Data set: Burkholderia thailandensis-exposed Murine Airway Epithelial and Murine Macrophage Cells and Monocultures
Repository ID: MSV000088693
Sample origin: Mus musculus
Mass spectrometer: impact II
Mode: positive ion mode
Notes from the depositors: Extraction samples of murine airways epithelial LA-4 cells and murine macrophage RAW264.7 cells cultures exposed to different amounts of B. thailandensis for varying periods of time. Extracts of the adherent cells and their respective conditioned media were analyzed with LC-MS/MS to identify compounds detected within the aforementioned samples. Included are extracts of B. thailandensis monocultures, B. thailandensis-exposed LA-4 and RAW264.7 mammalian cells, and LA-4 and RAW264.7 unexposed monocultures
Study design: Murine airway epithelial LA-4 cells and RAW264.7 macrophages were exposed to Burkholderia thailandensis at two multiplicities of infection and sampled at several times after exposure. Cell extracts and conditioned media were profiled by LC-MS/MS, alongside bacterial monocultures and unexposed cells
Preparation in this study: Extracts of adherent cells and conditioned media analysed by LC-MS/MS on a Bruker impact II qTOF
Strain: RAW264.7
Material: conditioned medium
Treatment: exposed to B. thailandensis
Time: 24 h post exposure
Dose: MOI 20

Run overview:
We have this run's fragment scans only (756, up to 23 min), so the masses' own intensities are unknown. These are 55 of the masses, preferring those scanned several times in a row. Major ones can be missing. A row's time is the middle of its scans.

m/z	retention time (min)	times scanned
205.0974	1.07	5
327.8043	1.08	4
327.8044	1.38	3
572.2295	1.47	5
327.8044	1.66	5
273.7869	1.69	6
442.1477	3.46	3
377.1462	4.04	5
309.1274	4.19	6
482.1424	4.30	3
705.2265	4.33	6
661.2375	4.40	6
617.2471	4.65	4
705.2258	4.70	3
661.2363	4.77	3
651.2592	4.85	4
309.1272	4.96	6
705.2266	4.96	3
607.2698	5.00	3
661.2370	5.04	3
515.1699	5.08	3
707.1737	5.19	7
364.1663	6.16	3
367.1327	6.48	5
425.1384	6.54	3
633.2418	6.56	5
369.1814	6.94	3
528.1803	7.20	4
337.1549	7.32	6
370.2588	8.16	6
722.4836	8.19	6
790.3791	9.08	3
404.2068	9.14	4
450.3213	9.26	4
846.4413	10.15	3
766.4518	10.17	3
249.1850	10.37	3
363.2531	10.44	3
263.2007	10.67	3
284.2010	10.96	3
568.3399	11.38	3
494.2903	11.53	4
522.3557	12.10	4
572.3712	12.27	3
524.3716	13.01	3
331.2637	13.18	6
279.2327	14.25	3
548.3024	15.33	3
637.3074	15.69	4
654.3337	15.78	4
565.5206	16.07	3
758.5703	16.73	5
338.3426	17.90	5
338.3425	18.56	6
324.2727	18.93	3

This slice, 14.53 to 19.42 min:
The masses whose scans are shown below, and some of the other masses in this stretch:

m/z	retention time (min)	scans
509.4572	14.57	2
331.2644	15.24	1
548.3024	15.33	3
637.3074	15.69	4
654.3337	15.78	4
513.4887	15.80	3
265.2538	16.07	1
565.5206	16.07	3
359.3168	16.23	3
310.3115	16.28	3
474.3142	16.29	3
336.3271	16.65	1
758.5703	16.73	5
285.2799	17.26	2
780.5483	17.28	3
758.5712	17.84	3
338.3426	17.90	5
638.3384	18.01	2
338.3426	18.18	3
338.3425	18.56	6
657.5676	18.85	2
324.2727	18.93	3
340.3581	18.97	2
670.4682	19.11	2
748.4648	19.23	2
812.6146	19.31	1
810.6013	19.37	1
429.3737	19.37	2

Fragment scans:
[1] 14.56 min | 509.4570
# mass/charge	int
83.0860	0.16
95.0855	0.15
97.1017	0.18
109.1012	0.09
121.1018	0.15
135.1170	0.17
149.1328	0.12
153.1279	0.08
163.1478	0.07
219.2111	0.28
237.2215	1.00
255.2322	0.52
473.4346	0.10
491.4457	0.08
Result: Composition C32H61O4+; not identified further. Confidence 0.99.
Fragment ions:
- 83.0860: C6H11+
- 95.0855: C7H11+
- 97.1017: C7H13+
- 109.1012: C8H13+
- 121.1018: C9H13+
- 135.1170: C10H15+
- 149.1328: C11H17+
- 153.1279: C10H17O+
- 163.1478: C12H19+
- 219.2111: C16H27+
- 237.2215: C16H29O+
- 255.2322: C16H31O2+
- 473.4346: C32H57O2+ (loss of 2 H2O)
- 491.4457: C32H59O3+ (loss of H2O)

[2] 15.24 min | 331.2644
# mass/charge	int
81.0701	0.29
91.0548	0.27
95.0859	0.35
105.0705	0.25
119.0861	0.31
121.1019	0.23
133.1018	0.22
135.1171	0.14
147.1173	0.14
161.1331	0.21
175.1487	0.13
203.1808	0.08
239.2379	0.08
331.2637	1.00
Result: Composition C22H35O2+; not identified further. Confidence 1.00. Likely class: Fatty Acyls.
Fragment ions:
- 81.0701: C6H9+
- 91.0548: C7H7+
- 95.0859: C7H11+
- 105.0705: C8H9+
- 119.0861: C9H11+
- 121.1019: C9H13+
- 133.1018: C10H13+
- 135.1171: C10H15+
- 147.1173: C11H15+
- 161.1331: C12H17+
- 175.1487: C13H19+
- 203.1808: C15H23+
- 239.2379: C16H31O+ (loss of C6H4O)
- 331.2637: C22H35O2+ precursor

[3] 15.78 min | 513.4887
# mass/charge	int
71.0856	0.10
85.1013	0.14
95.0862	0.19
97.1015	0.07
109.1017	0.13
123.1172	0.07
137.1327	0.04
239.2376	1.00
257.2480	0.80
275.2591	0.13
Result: Composition C32H65O4+; not identified further. Confidence 1.00. Likely class: Fatty Acyls.
Fragment ions:
- 71.0856: C5H11+
- 85.1013: C6H13+
- 95.0862: C7H11+
- 97.1015: C7H13+
- 109.1017: C8H13+
- 123.1172: C9H15+
- 137.1327: C10H17+
- 239.2376: C16H31O+
- 257.2480: C16H33O2+
- 275.2591: C16H35O3+

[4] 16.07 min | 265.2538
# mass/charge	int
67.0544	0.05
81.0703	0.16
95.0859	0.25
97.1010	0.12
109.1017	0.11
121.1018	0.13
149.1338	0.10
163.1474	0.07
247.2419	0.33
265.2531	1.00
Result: Composition C18H33O+; not identified further. Confidence 1.00. Likely class: Fatty Acyls.
Fragment ions:
- 67.0544: C5H7+
- 81.0703: C6H9+
- 95.0859: C7H11+
- 97.1010: C7H13+
- 109.1017: C8H13+
- 121.1018: C9H13+
- 149.1338: C11H17+
- 247.2419: C18H31+ (loss of H2O)
- 265.2531: C18H33O+ precursor

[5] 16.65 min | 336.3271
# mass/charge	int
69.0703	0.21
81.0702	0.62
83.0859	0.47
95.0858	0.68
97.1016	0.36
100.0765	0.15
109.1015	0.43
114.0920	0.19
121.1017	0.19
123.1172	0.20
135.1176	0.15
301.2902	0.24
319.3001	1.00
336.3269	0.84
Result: C22H42NO+; most likely C22H41NO as [M+H]+. No structure assigned. Confidence 0.90.
Fragment ions:
- 69.0703: C5H9+
- 81.0702: C6H9+
- 83.0859: C6H11+
- 95.0858: C7H11+
- 97.1016: C7H13+
- 100.0765: C5H10NO+
- 109.1015: C8H13+
- 114.0920: C6H12NO+
- 121.1017: C9H13+
- 123.1172: C9H15+
- 135.1176: C10H15+
- 301.2902: C22H37+ (loss of H2O + NH3)
- 319.3001: C22H39O+ (loss of NH3)
- 336.3269: C22H42NO+ precursor

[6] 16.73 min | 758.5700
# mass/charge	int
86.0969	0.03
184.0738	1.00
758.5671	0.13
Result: [M+H]+ of PC 34:2, C42H80NO8P. Confidence 0.99.
Fragment ions:
- 184.0738: C5H15NO4P+
- 758.5671: C42H81NO8P+ precursor

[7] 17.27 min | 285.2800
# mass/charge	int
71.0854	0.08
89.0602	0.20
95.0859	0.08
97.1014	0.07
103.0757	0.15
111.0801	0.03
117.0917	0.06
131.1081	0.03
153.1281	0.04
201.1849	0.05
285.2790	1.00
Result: C18H37O2+; most likely C18H36O2 as [M+H]+. No structure assigned. Confidence 0.98. Likely class: Fatty Acyls.
Fragment ions:
- 71.0854: C5H11+
- 95.0859: C7H11+
- 97.1014: C7H13+
- 103.0757: C5H11O2+
- 111.0801: C7H11O+
- 117.0917: C6H13O2+
- 153.1281: C10H17O+
- 201.1849: C12H25O2+ (loss of C6H12)
- 285.2790: C18H37O2+ precursor

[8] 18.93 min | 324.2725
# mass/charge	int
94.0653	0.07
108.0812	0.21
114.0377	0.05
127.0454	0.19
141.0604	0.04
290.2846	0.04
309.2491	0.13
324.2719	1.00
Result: Precursor ion composition C20H38NS+; no structure assigned.
Fragment ions:
- 94.0653: C6H8N+
- 108.0812: C7H10N+
- 114.0377: C5H8NS+
- 290.2846: C20H36N+ (loss of H2S)
- 324.2719: C20H38NS+ precursor

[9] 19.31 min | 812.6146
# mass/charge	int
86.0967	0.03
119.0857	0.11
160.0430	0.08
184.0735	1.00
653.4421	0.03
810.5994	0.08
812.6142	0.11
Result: PC 38:3, C46H86NO8P, [M+H]+; phosphatidylcholine by its class-specific fragments.
Fragment ions:
- 119.0857: C9H11+
- 184.0735: C5H15NO4P+
- 812.6142: C46H87NO8P+ precursor

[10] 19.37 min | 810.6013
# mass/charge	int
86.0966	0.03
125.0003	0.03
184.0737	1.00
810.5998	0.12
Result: C46H85NO8P+; most likely C46H84NO8P as [M+H]+. No structure assigned. Confidence 1.00. Likely class: Glycerophospholipids.
Fragment ions:
- 184.0737: C5H15NO4P+
- 810.5998: C46H85NO8P+ precursor

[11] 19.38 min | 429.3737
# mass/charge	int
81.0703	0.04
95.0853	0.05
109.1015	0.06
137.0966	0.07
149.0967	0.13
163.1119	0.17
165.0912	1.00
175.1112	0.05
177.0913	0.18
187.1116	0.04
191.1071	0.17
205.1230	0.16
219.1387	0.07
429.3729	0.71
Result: Composition C29H49O2+; not identified further. Confidence 0.98. Likely class: Prenol lipids.
Fragment ions:
- 81.0703: C6H9+
- 95.0853: C7H11+
- 109.1015: C8H13+
- 137.0966: C9H13O+
- 149.0967: C10H13O+
- 163.1119: C11H15O+
- 165.0912: C10H13O2+
- 175.1112: C12H15O+
- 177.0913: C11H13O2+
- 191.1071: C12H15O2+
- 205.1230: C13H17O2+
- 219.1387: C14H19O2+
- 429.3729: C29H49O2+ precursor

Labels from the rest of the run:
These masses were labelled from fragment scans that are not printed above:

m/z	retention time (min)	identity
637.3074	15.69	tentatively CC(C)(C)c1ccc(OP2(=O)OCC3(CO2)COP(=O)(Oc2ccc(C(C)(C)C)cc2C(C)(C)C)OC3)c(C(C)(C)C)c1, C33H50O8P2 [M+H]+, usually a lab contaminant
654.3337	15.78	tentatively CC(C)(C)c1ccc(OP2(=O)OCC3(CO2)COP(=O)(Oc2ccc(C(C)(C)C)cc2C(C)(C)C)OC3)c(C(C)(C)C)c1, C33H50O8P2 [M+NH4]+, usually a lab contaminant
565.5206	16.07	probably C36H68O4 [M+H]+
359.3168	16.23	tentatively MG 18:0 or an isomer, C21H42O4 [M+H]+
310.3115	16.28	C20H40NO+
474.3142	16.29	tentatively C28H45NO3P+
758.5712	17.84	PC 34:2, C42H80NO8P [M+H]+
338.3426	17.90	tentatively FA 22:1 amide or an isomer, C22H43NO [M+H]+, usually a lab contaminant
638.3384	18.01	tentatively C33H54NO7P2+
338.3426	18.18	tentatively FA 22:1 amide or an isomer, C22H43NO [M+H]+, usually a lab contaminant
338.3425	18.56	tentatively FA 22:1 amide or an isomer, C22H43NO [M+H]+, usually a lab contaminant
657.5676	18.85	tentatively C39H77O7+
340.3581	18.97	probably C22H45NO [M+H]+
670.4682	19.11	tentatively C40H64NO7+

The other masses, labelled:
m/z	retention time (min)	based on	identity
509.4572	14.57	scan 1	C32H61O4+
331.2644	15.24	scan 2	C22H35O2+
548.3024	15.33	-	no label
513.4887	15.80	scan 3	C32H65O4+
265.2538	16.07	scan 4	C18H33O+
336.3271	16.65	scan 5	probably C22H41NO [M+H]+
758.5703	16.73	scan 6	PC 34:2, C42H80NO8P [M+H]+
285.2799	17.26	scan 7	probably C18H36O2 [M+H]+
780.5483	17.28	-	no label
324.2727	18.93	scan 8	C20H38NS+
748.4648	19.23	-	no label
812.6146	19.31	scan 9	PC 38:3, C46H86NO8P [M+H]+
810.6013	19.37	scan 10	probably C46H84NO8P [M+H]+
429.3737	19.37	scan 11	C29H49O2+